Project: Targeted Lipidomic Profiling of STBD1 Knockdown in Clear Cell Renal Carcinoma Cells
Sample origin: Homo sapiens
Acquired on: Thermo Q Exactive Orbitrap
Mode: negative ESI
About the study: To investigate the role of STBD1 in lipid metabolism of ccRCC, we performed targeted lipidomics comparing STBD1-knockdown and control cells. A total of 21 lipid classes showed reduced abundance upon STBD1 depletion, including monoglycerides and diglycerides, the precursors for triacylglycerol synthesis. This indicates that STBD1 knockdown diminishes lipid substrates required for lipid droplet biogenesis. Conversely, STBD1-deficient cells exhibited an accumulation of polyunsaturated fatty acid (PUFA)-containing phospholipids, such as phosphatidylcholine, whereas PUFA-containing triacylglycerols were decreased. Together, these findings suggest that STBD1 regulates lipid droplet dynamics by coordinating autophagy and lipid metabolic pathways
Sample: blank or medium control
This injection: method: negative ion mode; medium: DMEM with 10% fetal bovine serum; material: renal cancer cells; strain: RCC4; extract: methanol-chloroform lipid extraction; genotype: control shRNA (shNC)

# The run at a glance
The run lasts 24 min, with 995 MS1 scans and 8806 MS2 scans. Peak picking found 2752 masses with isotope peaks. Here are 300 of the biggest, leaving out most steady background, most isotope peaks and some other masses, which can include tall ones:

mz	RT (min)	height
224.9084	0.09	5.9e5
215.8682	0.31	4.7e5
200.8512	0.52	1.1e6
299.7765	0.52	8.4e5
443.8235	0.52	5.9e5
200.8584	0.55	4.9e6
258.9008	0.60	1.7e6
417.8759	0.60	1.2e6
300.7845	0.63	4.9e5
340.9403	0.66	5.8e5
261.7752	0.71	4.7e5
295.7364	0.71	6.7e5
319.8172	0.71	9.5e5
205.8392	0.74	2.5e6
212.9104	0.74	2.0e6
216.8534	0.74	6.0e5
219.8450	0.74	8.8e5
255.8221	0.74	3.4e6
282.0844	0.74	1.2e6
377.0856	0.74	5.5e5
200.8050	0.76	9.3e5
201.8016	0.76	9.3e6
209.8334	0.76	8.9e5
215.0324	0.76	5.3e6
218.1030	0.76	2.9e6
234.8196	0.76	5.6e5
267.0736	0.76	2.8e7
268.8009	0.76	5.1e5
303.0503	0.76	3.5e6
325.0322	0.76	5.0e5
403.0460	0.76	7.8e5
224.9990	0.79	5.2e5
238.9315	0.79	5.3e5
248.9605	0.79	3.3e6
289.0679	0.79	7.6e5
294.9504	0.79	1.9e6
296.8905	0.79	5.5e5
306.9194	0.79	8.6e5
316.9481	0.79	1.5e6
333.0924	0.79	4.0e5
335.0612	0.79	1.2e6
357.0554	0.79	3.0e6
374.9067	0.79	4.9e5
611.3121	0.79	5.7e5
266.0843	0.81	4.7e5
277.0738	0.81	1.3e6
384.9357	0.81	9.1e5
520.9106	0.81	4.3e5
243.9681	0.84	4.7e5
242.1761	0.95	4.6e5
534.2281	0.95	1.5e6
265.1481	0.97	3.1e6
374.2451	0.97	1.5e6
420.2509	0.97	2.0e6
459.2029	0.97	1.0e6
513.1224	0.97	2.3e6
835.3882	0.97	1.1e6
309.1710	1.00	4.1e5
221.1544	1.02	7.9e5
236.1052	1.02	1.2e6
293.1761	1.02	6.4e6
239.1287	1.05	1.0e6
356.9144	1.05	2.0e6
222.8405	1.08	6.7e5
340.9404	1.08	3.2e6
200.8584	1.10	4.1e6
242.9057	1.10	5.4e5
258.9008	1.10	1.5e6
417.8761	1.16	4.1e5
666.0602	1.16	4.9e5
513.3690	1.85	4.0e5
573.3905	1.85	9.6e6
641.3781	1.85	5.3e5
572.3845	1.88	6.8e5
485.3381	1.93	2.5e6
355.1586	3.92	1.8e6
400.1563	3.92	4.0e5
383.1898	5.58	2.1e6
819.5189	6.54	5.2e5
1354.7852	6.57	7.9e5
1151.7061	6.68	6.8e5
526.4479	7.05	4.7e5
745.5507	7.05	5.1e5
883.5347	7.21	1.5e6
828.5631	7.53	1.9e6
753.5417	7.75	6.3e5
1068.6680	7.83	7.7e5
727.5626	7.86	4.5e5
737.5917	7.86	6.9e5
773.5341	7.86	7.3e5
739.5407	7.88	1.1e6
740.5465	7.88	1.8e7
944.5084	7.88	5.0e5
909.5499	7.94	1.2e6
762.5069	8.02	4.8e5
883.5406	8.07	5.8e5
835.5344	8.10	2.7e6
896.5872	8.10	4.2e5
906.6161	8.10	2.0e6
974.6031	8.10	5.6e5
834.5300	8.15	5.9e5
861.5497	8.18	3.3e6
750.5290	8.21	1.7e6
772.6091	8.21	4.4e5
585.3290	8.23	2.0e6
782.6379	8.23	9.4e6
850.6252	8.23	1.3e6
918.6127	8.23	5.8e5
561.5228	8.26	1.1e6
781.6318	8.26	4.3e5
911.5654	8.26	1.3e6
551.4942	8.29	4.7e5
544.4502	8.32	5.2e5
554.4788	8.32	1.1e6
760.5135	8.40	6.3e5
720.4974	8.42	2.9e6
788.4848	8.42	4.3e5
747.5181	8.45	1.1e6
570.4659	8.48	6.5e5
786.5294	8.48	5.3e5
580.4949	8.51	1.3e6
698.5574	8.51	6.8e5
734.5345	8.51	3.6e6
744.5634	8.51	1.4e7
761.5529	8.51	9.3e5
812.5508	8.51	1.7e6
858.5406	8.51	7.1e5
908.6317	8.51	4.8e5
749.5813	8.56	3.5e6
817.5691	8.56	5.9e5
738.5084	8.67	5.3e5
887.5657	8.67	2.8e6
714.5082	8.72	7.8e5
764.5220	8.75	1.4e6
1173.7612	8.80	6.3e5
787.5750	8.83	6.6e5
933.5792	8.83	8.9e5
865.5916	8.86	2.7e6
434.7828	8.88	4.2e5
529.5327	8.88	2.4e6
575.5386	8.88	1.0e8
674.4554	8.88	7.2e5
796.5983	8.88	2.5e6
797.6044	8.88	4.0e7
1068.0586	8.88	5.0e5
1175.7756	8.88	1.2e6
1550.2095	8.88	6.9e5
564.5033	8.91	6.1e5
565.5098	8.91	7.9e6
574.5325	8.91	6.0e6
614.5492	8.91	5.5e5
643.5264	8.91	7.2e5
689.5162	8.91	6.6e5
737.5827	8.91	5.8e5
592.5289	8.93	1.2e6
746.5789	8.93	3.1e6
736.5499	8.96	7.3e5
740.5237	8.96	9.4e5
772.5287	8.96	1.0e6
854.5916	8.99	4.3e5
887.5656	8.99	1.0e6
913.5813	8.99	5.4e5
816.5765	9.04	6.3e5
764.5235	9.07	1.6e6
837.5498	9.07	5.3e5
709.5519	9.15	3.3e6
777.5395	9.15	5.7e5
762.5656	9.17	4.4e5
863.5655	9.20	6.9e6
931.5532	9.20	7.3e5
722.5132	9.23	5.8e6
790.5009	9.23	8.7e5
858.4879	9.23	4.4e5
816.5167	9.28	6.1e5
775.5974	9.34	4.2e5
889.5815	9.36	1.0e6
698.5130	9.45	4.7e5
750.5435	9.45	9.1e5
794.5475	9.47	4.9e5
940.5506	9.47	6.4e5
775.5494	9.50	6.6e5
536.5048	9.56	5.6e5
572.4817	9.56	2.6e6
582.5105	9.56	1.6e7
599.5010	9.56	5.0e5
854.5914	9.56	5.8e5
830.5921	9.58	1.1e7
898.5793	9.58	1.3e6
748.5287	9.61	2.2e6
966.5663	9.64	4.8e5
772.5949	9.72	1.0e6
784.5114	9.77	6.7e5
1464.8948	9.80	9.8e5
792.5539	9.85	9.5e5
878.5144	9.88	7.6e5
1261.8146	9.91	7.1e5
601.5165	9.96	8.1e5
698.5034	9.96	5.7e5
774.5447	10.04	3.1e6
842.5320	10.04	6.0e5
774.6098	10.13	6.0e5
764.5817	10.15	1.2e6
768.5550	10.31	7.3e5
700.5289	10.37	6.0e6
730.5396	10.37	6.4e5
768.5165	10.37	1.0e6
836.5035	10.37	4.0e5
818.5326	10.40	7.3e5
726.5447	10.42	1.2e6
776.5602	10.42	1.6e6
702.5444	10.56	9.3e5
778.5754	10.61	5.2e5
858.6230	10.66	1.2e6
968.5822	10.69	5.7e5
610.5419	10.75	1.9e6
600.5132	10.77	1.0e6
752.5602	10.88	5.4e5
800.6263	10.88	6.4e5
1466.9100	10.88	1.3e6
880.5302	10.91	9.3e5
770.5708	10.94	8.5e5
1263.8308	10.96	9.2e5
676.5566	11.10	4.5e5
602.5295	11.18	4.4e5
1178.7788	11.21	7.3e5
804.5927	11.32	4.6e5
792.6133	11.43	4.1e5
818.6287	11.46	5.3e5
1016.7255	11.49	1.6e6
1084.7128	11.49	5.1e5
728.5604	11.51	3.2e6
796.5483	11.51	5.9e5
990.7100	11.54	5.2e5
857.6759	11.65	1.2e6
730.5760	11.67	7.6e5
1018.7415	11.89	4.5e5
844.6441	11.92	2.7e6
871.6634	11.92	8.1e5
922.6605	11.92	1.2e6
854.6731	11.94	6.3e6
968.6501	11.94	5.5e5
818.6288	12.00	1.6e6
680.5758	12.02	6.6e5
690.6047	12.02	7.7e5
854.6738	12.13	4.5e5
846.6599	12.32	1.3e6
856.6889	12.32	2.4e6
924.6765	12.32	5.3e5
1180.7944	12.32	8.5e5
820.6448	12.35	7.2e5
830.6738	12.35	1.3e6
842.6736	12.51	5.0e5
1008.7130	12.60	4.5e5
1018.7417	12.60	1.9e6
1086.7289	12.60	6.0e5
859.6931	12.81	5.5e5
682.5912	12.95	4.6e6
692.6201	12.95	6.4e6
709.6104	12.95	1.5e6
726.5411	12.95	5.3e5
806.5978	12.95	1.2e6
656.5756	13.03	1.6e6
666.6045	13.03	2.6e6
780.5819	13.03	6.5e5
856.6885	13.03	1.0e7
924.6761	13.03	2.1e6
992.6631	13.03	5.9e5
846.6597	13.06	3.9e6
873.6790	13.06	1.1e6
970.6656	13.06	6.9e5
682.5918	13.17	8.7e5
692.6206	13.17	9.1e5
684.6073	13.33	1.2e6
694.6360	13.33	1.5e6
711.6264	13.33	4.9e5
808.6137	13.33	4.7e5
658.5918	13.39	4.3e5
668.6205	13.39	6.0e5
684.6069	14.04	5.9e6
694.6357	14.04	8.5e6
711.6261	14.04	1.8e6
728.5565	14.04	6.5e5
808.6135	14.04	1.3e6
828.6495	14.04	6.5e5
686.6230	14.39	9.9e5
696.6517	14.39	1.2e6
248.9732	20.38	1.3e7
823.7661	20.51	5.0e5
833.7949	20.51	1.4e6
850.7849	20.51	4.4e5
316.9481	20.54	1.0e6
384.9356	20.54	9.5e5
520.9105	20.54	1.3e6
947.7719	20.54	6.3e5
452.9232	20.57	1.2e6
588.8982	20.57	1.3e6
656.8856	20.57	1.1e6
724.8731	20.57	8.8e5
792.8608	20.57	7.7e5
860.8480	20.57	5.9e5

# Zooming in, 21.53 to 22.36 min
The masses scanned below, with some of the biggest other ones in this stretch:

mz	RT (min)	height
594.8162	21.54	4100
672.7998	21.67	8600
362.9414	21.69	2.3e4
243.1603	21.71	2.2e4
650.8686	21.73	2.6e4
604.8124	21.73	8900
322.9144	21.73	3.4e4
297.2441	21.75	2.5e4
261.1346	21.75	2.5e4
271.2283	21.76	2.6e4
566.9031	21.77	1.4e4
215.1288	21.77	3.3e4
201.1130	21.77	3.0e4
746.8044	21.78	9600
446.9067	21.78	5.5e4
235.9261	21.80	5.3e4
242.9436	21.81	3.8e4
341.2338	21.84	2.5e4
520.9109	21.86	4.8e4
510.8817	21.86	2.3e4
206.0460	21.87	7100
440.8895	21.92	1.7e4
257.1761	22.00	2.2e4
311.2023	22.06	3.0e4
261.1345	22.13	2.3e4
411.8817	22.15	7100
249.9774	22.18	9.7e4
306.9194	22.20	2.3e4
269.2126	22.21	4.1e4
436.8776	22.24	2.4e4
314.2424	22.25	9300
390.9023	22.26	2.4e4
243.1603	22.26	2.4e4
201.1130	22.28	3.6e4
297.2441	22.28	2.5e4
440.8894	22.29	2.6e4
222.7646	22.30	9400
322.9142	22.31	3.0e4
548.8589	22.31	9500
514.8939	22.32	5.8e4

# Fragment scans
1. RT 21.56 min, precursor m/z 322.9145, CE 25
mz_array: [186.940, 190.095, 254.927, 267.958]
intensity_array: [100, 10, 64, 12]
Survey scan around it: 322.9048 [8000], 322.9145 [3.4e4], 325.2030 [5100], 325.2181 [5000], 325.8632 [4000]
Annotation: Reads as inorganic or metal-containing ion.

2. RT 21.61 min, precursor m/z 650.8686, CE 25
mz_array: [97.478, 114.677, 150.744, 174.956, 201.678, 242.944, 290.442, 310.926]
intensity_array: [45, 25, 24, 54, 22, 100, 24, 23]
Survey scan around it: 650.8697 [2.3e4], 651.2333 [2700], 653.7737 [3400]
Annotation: Reads as inorganic or metal-containing ion. This scan alone may not settle the call.

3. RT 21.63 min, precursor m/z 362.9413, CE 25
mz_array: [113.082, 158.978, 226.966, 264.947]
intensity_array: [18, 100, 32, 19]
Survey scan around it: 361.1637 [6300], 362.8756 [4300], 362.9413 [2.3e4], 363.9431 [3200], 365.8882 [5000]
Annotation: Reads as inorganic or metal-containing ion.

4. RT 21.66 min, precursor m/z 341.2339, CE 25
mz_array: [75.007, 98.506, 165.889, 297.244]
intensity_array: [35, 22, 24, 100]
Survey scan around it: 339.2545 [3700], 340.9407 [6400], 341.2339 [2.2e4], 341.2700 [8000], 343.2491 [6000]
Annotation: Tentative composition C19H33O5-.
Peaks: 297.244: C18H33O3- (CO2 lost)

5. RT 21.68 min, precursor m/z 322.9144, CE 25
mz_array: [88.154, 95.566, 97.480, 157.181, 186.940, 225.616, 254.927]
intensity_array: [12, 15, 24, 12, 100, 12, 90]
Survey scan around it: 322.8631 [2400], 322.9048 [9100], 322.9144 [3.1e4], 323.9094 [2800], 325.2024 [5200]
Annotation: Likely salt cluster ion: C2H6O7F3Na2K2-. This scan alone may not settle the call.

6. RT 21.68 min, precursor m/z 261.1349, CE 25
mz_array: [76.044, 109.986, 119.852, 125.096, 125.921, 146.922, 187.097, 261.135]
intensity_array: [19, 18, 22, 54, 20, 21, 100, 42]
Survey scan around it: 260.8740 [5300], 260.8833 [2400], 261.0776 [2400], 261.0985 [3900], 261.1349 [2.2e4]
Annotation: Tentative composition C12H21O6-.

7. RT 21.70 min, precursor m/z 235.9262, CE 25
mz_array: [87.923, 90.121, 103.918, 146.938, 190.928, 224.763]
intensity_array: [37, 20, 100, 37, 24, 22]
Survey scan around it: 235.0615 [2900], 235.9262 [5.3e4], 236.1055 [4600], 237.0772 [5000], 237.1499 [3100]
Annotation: Reads as inorganic or metal-containing ion.

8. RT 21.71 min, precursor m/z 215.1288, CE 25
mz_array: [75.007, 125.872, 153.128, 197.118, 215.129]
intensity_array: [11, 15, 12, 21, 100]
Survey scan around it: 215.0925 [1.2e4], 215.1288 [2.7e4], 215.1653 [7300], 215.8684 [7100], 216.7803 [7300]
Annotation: C11H19O4-; most likely C11H20O4 as [M-H]-. No structure assigned.
Peaks: 153.128: C10H17O- (CH2O3 lost) | 197.118: C11H17O3- (H2O lost) | 215.129: C11H19O4- precursor

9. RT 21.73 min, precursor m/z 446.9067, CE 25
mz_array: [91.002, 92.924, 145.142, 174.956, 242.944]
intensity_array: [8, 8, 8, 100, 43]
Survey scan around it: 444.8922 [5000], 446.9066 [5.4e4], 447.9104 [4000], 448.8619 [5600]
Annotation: Reads as inorganic or metal-containing ion.

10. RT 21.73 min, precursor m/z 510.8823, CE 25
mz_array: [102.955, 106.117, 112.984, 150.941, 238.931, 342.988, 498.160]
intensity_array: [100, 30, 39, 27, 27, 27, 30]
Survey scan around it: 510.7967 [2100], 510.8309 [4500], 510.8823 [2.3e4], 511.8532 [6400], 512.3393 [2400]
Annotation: Reads as inorganic or metal-containing ion.

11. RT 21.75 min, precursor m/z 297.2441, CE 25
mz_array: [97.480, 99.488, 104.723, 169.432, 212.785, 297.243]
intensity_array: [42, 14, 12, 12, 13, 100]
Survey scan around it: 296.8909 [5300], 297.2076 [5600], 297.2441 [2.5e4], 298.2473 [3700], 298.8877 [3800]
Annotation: Tentative composition C18H33O3-. This scan alone may not settle the call.

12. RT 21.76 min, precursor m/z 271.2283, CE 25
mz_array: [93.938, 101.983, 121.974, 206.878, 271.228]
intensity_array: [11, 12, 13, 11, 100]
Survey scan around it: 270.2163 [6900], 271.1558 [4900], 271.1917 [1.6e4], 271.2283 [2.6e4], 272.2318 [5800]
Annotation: Tentative composition C16H31O3-. This scan alone may not settle the call.

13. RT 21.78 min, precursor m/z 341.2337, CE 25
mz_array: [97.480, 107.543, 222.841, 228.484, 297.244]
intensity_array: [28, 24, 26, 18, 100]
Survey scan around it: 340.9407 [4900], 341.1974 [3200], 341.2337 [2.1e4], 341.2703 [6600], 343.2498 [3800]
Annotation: Ion formula C19H33O5-; adduct and structure open.
Peaks: 297.244: C18H33O3- (CO2 lost)

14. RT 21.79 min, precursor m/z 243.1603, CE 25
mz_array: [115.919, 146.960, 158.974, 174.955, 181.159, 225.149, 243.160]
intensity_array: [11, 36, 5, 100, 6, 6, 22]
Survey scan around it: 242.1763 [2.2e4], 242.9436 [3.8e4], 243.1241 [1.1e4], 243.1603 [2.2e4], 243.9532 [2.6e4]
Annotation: Tentative composition C13H23O4-. Some main peaks are unassigned, so the spectrum may be mixed. The spectrum may be mixed.

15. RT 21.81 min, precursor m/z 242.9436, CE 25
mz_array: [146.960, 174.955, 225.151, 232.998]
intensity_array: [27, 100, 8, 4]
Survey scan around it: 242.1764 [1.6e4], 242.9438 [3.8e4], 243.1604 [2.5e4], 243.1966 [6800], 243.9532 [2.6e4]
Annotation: Reads as inorganic or metal-containing ion. This scan alone may not settle the call. The spectrum may be mixed.

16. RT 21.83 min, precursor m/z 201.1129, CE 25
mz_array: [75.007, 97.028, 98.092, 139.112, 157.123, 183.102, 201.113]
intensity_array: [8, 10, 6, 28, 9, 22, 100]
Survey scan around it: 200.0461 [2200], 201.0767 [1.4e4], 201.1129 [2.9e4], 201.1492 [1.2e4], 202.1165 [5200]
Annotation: Tentative composition C10H17O4-.

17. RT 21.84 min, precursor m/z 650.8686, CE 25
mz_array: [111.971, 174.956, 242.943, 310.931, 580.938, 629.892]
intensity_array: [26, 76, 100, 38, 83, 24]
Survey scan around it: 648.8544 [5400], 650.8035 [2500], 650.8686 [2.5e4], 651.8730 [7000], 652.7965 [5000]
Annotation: Reads as inorganic or metal-containing ion.

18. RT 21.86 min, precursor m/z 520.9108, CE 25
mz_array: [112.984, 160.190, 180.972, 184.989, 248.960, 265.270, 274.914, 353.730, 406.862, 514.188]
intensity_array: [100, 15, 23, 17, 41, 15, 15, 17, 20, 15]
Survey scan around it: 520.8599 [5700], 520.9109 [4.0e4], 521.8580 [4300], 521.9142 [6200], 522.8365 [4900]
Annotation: Reads as inorganic or metal-containing ion. This scan alone may not settle the call.

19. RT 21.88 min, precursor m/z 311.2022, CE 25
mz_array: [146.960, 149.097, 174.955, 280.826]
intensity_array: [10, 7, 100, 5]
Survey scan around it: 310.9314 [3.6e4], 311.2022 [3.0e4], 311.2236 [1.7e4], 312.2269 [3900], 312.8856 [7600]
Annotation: Tentative composition C21H27O2-. Some main peaks are unassigned, so the spectrum may be mixed. The spectrum may be mixed.

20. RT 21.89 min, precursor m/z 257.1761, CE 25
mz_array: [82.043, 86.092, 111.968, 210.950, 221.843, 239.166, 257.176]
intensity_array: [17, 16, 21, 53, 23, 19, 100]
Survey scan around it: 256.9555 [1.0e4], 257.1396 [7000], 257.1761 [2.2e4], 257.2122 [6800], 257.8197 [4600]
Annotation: C14H25O4-; most likely C14H26O4 as [M-H]-. No structure assigned. The spectrum may be mixed.

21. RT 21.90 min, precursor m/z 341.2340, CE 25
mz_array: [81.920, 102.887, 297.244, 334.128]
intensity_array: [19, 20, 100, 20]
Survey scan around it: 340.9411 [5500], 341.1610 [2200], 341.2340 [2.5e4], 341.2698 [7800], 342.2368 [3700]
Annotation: Tentative composition C19H33O5-. This scan alone may not settle the call.
Peaks: 297.244: C18H33O3- (CO2 lost)

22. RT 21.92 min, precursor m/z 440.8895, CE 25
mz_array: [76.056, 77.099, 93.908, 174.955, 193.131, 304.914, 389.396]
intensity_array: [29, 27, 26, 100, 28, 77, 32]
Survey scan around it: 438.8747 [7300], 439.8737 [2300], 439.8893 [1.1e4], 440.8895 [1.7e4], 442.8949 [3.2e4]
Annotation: Reads as inorganic or metal-containing ion. This scan alone may not settle the call.

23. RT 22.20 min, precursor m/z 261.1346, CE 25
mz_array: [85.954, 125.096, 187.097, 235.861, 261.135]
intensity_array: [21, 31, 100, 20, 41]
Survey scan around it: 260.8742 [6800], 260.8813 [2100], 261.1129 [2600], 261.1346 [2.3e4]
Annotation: Ion formula C12H21O6-; adduct and structure open.
Peaks: 187.097: C9H15O4- (C3H6O2 lost) | 261.135: C12H21O6- precursor

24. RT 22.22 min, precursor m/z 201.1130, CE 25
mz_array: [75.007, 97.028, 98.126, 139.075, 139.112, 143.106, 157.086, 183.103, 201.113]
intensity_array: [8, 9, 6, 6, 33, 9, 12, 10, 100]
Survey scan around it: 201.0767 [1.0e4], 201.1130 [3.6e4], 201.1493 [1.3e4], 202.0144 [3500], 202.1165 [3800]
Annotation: Tentative composition C10H17O4-.

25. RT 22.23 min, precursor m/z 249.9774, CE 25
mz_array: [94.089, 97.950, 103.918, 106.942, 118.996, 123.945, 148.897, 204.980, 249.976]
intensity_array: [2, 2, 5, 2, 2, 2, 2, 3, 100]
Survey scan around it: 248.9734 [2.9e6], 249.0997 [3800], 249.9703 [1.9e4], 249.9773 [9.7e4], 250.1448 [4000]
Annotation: Reads as inorganic or metal-containing ion.

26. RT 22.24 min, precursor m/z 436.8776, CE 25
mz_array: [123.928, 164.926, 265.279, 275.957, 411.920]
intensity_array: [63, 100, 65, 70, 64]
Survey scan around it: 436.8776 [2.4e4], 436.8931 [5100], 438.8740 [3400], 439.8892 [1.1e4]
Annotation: Reads as inorganic or metal-containing ion.

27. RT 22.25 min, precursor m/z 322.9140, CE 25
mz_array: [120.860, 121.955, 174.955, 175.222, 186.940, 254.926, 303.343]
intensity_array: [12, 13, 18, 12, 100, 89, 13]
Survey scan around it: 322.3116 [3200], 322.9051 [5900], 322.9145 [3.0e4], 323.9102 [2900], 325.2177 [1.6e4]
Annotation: Likely salt cluster ion: C2H6O7F3Na2K2-.

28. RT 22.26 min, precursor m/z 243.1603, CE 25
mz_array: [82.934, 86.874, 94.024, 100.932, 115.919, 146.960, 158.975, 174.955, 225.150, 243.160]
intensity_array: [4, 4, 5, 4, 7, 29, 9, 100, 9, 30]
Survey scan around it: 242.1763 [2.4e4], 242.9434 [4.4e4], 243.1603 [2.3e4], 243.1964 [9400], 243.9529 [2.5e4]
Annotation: Tentative composition C13H23O4-. Some main peaks are unassigned, so the spectrum may be mixed. The spectrum may be mixed.

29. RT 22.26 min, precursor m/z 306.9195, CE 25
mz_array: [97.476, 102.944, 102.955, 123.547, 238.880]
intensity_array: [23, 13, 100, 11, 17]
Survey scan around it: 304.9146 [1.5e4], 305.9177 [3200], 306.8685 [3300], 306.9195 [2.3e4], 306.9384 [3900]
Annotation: Likely salt cluster ion: C4H4O8ClNa4-. This scan alone may not settle the call.

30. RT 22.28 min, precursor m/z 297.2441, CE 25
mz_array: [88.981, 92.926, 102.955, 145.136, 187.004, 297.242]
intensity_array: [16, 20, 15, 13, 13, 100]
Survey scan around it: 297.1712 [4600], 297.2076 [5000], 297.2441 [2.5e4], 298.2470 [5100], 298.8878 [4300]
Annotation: Tentative composition C18H33O3-. This scan alone may not settle the call.

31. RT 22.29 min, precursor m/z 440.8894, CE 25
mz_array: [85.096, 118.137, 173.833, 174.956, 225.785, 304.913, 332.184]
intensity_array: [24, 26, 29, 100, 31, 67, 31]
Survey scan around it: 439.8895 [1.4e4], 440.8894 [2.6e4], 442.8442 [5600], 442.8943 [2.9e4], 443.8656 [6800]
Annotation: Reads as inorganic or metal-containing ion.

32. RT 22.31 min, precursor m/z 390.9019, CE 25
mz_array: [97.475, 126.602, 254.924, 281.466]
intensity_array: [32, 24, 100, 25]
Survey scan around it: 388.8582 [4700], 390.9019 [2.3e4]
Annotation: Likely salt cluster ion: C2H7N2O13Na2K2-. This scan alone may not settle the call.

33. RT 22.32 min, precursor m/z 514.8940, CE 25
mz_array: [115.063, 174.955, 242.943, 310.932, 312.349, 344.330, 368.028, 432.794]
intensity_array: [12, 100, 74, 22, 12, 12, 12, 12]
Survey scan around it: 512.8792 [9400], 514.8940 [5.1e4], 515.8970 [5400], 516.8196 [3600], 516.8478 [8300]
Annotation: Reads as inorganic or metal-containing ion.

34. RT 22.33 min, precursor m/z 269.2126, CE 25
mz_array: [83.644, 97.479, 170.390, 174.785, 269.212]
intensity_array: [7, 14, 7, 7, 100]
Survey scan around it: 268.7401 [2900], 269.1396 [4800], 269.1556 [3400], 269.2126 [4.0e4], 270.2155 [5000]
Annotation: Tentative composition C16H29O3-. This scan alone may not settle the call.

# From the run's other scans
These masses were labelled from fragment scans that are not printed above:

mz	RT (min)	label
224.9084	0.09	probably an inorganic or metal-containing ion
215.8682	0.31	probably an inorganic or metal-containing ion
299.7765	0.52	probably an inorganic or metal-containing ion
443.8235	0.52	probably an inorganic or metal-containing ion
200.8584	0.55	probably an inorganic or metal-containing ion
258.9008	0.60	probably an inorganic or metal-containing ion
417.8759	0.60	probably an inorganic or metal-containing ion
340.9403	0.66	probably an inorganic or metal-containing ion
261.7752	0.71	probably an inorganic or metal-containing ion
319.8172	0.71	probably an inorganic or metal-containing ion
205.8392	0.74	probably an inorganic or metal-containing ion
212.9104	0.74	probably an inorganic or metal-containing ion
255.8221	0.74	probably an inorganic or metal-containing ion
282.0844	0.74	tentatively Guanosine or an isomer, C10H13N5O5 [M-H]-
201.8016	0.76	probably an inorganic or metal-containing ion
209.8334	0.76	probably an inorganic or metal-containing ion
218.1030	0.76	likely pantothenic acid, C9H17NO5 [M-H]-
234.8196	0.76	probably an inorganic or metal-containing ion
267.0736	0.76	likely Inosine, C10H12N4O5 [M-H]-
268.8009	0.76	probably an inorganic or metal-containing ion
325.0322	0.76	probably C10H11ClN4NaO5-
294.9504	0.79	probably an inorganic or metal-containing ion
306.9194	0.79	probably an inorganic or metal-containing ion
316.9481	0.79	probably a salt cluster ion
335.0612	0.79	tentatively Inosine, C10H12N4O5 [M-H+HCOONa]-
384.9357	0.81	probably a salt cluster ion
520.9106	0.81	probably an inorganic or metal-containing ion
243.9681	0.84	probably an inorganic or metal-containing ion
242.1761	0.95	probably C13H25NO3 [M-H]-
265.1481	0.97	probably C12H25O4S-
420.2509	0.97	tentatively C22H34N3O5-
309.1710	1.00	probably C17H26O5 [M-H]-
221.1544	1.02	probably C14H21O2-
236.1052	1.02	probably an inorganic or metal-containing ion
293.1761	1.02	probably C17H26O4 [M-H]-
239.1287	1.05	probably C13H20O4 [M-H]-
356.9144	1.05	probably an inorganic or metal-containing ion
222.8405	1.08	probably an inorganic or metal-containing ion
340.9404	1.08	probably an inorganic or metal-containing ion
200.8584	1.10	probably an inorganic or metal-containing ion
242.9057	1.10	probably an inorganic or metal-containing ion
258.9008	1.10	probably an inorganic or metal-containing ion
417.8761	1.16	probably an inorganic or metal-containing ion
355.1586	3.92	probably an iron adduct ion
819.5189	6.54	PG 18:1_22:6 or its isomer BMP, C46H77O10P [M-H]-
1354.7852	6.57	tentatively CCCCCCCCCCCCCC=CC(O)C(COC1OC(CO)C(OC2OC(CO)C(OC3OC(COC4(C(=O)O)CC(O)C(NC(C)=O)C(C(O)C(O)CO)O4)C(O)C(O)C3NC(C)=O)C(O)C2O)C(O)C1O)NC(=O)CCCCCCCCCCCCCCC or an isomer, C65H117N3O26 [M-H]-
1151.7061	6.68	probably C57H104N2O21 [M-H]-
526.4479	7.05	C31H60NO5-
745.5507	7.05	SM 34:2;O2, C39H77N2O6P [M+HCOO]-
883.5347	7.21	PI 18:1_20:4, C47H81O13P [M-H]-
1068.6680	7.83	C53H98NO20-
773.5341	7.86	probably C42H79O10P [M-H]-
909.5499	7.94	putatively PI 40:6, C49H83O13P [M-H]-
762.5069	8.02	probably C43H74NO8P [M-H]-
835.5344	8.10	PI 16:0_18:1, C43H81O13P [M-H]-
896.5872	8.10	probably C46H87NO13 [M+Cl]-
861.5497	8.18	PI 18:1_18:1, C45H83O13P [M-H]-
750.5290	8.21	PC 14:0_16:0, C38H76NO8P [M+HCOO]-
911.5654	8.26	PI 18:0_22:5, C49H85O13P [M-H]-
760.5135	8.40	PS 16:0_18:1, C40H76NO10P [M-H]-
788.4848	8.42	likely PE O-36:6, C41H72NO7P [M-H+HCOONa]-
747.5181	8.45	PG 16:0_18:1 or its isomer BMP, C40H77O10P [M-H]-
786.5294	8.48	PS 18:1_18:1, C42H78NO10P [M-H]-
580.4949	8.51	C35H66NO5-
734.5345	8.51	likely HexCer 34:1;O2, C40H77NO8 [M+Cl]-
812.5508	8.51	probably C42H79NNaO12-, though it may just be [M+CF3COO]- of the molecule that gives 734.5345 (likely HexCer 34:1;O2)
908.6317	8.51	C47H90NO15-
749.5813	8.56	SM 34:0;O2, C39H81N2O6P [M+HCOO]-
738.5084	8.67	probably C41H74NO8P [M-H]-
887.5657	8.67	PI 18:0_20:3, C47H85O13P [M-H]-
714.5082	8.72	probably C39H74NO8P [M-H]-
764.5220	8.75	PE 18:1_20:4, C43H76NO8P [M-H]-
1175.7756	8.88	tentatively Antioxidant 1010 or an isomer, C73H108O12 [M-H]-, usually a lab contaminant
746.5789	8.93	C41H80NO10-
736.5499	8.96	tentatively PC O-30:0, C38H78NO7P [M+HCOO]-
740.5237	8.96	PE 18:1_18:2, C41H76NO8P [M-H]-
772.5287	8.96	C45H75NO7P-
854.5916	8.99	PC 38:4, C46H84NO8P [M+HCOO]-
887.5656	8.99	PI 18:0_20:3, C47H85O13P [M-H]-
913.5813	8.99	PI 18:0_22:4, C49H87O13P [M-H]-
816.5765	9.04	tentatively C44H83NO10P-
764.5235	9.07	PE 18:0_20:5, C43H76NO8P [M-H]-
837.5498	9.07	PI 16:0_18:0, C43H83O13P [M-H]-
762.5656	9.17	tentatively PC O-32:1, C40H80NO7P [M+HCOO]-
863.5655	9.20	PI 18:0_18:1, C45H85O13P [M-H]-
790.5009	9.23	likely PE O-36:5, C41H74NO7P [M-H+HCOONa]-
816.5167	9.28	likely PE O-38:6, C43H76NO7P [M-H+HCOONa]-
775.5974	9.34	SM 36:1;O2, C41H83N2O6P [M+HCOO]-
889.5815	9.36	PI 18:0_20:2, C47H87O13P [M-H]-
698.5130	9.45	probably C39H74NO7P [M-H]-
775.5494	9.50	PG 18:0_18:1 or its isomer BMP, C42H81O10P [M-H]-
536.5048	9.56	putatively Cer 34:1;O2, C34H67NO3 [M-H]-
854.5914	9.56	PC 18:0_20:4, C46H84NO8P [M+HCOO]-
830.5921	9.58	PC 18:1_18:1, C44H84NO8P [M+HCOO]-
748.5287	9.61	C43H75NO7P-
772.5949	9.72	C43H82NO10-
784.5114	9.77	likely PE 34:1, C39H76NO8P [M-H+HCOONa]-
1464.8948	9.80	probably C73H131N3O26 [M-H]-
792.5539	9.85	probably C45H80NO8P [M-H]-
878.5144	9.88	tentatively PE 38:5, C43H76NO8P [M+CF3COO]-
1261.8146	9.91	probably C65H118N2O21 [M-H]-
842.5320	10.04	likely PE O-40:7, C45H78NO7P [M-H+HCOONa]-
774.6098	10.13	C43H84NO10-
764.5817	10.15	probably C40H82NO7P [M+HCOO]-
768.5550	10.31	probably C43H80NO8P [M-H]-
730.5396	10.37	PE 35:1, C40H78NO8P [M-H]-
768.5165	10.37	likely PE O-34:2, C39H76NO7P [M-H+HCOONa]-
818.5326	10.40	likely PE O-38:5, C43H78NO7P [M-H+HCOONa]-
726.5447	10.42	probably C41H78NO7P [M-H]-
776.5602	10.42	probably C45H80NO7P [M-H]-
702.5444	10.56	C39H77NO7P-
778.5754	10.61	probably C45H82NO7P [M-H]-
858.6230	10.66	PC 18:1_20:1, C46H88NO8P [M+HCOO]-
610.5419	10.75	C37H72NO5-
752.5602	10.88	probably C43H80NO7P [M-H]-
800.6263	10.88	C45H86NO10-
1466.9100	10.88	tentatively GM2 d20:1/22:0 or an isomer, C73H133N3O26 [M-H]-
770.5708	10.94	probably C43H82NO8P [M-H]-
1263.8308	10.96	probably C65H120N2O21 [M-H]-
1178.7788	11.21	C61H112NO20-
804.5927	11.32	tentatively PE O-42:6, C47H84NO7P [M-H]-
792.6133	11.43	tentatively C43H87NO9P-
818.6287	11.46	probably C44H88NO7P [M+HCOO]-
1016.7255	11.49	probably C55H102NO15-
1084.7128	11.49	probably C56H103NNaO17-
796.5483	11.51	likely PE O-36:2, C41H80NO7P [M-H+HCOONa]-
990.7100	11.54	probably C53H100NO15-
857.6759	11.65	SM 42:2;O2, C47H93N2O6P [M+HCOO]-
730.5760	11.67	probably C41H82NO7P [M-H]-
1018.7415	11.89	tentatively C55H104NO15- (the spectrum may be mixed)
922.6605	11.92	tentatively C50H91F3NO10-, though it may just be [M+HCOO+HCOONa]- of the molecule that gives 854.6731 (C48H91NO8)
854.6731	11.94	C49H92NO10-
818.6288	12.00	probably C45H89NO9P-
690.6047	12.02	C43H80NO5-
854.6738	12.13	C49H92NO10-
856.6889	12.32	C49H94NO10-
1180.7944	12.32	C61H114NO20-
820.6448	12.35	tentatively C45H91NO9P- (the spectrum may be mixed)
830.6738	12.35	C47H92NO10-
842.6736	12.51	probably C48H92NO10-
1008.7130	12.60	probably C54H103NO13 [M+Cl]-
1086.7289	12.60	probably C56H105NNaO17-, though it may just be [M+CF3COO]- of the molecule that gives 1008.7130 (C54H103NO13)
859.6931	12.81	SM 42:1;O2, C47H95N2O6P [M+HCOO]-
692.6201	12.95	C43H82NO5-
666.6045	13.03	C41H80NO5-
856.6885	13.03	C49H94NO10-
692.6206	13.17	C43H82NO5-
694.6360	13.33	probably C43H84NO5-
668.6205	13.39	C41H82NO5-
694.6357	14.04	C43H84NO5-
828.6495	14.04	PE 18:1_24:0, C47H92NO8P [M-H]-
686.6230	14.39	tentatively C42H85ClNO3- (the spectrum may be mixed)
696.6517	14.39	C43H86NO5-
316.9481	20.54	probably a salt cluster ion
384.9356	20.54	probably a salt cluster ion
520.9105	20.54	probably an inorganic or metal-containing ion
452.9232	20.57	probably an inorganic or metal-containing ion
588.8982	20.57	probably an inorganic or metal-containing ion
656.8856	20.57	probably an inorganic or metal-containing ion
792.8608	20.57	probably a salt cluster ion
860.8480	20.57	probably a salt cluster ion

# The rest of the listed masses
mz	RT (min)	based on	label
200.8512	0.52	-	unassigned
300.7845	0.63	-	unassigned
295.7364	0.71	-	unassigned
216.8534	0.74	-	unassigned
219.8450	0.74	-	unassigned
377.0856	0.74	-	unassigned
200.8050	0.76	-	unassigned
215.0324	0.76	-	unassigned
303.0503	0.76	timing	probably [M+Cl]- of the molecule that gives 267.0736 (likely Inosine)
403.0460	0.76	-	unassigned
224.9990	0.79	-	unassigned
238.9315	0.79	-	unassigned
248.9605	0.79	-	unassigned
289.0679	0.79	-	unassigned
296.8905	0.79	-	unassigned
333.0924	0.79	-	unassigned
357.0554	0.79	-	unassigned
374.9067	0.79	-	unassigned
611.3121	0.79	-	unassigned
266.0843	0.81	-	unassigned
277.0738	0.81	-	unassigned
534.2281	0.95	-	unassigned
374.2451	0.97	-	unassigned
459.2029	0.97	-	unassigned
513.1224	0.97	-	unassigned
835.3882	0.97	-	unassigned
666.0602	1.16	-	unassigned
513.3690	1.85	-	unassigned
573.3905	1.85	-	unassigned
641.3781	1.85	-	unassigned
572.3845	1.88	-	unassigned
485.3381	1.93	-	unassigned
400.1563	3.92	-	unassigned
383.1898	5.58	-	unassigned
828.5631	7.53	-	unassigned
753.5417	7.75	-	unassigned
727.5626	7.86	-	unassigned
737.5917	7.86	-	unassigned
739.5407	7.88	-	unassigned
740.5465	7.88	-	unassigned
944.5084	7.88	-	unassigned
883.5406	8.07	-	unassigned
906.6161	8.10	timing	probably [M+HCOO]- of the molecule that gives 896.5872 (C46H87NO13)
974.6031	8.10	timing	probably [M+CF3COO]- of the molecule that gives 896.5872 (C46H87NO13)
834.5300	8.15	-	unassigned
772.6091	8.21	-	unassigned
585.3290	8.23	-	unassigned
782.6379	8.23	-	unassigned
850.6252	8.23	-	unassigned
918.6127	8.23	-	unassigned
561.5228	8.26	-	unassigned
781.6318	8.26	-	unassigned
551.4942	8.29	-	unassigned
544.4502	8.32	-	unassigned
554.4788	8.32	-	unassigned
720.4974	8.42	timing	probably [M-H]- of the molecule that gives 788.4848 (likely PE O-36:6)
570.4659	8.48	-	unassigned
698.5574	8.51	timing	probably [M-H]- of the molecule that gives 734.5345 (likely HexCer 34:1;O2)
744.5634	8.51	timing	probably [M+HCOO]- of the molecule that gives 734.5345 (likely HexCer 34:1;O2)
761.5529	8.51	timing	probably [M+NO3]- of the molecule that gives 734.5345 (likely HexCer 34:1;O2)
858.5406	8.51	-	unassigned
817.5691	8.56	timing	probably [M+HCOO+HCOONa]- of the molecule that gives 749.5813 (SM 34:0;O2)
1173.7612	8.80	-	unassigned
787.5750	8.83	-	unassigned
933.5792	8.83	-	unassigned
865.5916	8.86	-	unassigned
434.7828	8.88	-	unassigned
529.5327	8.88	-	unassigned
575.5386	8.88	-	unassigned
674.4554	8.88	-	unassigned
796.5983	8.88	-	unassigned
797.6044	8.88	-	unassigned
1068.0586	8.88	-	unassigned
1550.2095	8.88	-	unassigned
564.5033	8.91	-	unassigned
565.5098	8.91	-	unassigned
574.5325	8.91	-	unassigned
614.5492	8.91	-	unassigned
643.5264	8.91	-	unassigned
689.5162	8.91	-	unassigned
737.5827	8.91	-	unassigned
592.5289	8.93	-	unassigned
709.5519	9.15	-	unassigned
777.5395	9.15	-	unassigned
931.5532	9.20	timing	probably [M-H+HCOONa]- of the molecule that gives 863.5655 (PI 18:0_18:1)
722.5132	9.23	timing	probably [M-H]- of the molecule that gives 790.5009 (likely PE O-36:5)
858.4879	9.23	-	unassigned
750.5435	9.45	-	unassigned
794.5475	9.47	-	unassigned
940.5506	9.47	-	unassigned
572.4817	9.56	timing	probably [M+Cl]- of the molecule that gives 536.5048 (putatively Cer 34:1;O2)
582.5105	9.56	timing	probably [M+HCOO]- of the molecule that gives 536.5048 (putatively Cer 34:1;O2)
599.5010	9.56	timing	probably [M+NO3]- of the molecule that gives 536.5048 (putatively Cer 34:1;O2)
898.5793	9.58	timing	probably [M+HCOO+HCOONa]- of the molecule that gives 830.5921 (PC 18:1_18:1)
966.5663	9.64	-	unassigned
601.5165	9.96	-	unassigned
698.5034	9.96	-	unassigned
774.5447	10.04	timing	probably [M-H]- of the molecule that gives 842.5320 (likely PE O-40:7)
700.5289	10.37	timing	probably [M-H]- of the molecule that gives 768.5165 (likely PE O-34:2)
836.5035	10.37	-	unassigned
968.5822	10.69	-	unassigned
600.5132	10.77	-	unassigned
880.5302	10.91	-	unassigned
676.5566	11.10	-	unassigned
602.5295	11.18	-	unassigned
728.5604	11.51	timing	probably [M-H]- of the molecule that gives 796.5483 (likely PE O-36:2)
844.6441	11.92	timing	probably [M+Cl]- of the molecule that gives 854.6731 (C48H91NO8)
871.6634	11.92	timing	probably [M+NO3]- of the molecule that gives 854.6731 (C48H91NO8)
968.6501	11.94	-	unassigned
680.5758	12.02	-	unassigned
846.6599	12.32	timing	probably [M+Cl]- of the molecule that gives 856.6889 (C48H93NO8)
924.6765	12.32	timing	probably [M+HCOO+HCOONa]- of the molecule that gives 856.6889 (C48H93NO8)
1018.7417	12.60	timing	probably [M+HCOO]- of the molecule that gives 1008.7130 (C54H103NO13)
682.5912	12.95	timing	probably [M+Cl]- of the molecule that gives 692.6201 (C42H81NO3)
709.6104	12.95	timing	probably [M+NO3]- of the molecule that gives 692.6201 (C42H81NO3)
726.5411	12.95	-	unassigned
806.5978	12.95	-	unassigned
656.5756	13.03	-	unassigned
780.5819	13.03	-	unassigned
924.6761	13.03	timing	probably [M+HCOO+HCOONa]- of the molecule that gives 856.6885 (C48H93NO8)
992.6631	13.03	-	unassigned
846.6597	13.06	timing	probably [M+Cl]- of the molecule that gives 856.6885 (C48H93NO8)
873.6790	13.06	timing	probably [M+NO3]- of the molecule that gives 856.6885 (C48H93NO8)
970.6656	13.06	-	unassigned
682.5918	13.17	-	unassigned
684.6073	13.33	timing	probably [M+Cl]- of the molecule that gives 694.6360 (C42H83NO3)
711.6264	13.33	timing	probably [M+NO3]- of the molecule that gives 694.6360 (C42H83NO3)
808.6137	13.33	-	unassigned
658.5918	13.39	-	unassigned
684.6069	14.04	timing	probably [M+Cl]- of the molecule that gives 694.6357 (C42H83NO3)
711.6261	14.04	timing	probably [M+NO3]- of the molecule that gives 694.6357 (C42H83NO3)
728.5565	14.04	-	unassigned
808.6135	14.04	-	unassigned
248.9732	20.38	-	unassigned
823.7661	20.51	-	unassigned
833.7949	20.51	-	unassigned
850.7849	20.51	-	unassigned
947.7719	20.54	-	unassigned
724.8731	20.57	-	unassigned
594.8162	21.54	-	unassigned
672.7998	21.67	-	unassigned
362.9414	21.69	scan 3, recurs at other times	probably an inorganic or metal-containing ion (perhaps background, or a peak's tail)
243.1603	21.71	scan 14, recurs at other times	tentatively C13H23O4- (the spectrum may be mixed) (perhaps background, or a peak's tail)
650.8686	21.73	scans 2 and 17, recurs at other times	probably an inorganic or metal-containing ion (perhaps background, or a peak's tail)
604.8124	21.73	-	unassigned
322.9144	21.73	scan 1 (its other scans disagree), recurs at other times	probably an inorganic or metal-containing ion (perhaps background, or a peak's tail)
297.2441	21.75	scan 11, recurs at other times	tentatively C18H33O3- (perhaps background, or a peak's tail)
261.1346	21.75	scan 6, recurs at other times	tentatively C12H21O6- (perhaps background, or a peak's tail)
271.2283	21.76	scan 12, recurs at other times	tentatively C16H31O3- (perhaps background, or a peak's tail)
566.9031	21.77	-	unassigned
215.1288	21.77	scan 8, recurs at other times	probably C11H20O4 [M-H]- (perhaps background, or a peak's tail)
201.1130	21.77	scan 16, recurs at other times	tentatively C10H17O4- (perhaps background, or a peak's tail)
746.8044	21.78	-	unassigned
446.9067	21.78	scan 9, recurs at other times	probably an inorganic or metal-containing ion (perhaps background, or a peak's tail)
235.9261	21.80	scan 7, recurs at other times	probably an inorganic or metal-containing ion (perhaps background, or a peak's tail)
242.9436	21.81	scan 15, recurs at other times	probably an inorganic or metal-containing ion (perhaps background, or a peak's tail)
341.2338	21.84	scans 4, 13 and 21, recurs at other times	tentatively C19H33O5- (perhaps background, or a peak's tail)
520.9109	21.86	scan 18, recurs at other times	probably an inorganic or metal-containing ion (perhaps background, or a peak's tail)
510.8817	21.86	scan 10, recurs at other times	probably an inorganic or metal-containing ion (perhaps background, or a peak's tail)
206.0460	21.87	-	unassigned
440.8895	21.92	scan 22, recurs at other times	probably an inorganic or metal-containing ion (perhaps background, or a peak's tail)
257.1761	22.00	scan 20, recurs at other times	probably C14H26O4 [M-H]- (the spectrum may be mixed) (perhaps background, or a peak's tail)
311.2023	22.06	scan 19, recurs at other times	tentatively C21H27O2- (the spectrum may be mixed) (perhaps background, or a peak's tail)
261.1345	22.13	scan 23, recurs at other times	C12H21O6- (perhaps background, or a peak's tail)
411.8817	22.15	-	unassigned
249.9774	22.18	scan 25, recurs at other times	probably an inorganic or metal-containing ion (perhaps background, or a peak's tail)
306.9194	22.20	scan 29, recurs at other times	probably a salt cluster ion (perhaps background, or a peak's tail)
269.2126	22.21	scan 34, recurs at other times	tentatively C16H29O3- (perhaps background, or a peak's tail)
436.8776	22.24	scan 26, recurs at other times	probably an inorganic or metal-containing ion (perhaps background, or a peak's tail)
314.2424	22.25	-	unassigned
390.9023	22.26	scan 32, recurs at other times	probably a salt cluster ion (perhaps background, or a peak's tail)
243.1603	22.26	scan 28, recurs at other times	tentatively C13H23O4- (the spectrum may be mixed) (perhaps background, or a peak's tail)
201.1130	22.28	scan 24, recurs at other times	tentatively C10H17O4- (perhaps background, or a peak's tail)
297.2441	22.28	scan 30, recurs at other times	tentatively C18H33O3- (perhaps background, or a peak's tail)
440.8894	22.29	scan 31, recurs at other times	probably an inorganic or metal-containing ion (perhaps background, or a peak's tail)
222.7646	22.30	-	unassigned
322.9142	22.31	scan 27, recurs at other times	probably a salt cluster ion (perhaps background, or a peak's tail)
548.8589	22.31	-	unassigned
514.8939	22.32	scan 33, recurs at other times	probably an inorganic or metal-containing ion (perhaps background, or a peak's tail)

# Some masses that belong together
- At 0.76 min, 2 masses probably come from one molecule, likely Inosine (C10H12N4O5): 267.0736 [M-H]- and 303.0503 [M+Cl]-.
- At 8.10 min, 3 masses probably come from one molecule, C46H87NO13: 896.5872 [M+Cl]-, 906.6161 [M+HCOO]- and 974.6031 [M+CF3COO]-.
- At 8.42 min, 2 masses probably come from one molecule, likely PE O-36:6 (C41H72NO7P): 788.4848 [M-H+HCOONa]- and 720.4974 [M-H]-.
- At 8.51 min, 4 masses probably come from one molecule, likely HexCer 34:1;O2 (C40H77NO8): 734.5345 [M+Cl]-, 698.5574 [M-H]-, 744.5634 [M+HCOO]- and 761.5529 [M+NO3]-.
- At 8.56 min, 2 masses probably come from one molecule, SM 34:0;O2 (C39H81N2O6P): 749.5813 [M+HCOO]- and 817.5691 [M+HCOO+HCOONa]-.
- At 9.20 min, 2 masses probably come from one molecule, PI 18:0_18:1 (C45H85O13P): 863.5655 [M-H]- and 931.5532 [M-H+HCOONa]-.
- At 9.23 min, 2 masses probably come from one molecule, likely PE O-36:5 (C41H74NO7P): 790.5009 [M-H+HCOONa]- and 722.5132 [M-H]-.
- At 9.56 min, 4 masses probably come from one molecule, putatively Cer 34:1;O2 (C34H67NO3): 536.5048 [M-H]-, 582.5105 [M+HCOO]-, 572.4817 [M+Cl]- and 599.5010 [M+NO3]-.
- At 9.58 min, 2 masses probably come from one molecule, PC 18:1_18:1 (C44H84NO8P): 830.5921 [M+HCOO]- and 898.5793 [M+HCOO+HCOONa]-.
- At 10.04 min, 2 masses probably come from one molecule, likely PE O-40:7 (C45H78NO7P): 842.5320 [M-H+HCOONa]- and 774.5447 [M-H]-.
- At 10.37 min, 2 masses probably come from one molecule, likely PE O-34:2 (C39H76NO7P): 768.5165 [M-H+HCOONa]- and 700.5289 [M-H]-.
- At 11.51 min, 2 masses probably come from one molecule, likely PE O-36:2 (C41H80NO7P): 796.5483 [M-H+HCOONa]- and 728.5604 [M-H]-.
- At 11.94 min, 3 masses probably come from one molecule, C48H91NO8: 854.6731 [M+HCOO]-, 844.6441 [M+Cl]- and 871.6634 [M+NO3]-.
- At 12.32 min, 3 masses probably come from one molecule, C48H93NO8: 856.6889 [M+HCOO]-, 846.6599 [M+Cl]- and 924.6765 [M+HCOO+HCOONa]-.
- At 12.60 min, 2 masses probably come from one molecule, C54H103NO13: 1008.7130 [M+Cl]- and 1018.7417 [M+HCOO]-.
- At 12.95 min, 3 masses probably come from one molecule, C42H81NO3: 692.6201 [M+HCOO]-, 682.5912 [M+Cl]- and 709.6104 [M+NO3]-.
- At 13.03 min, 4 masses probably come from one molecule, C48H93NO8: 856.6885 [M+HCOO]-, 846.6597 [M+Cl]-, 873.6790 [M+NO3]- and 924.6761 [M+HCOO+HCOONa]-.
- At 13.33 min, 3 masses probably come from one molecule, C42H83NO3: 694.6360 [M+HCOO]-, 684.6073 [M+Cl]- and 711.6264 [M+NO3]-.
- At 14.04 min, 3 masses probably come from one molecule, C42H83NO3: 694.6357 [M+HCOO]-, 684.6069 [M+Cl]- and 711.6261 [M+NO3]-.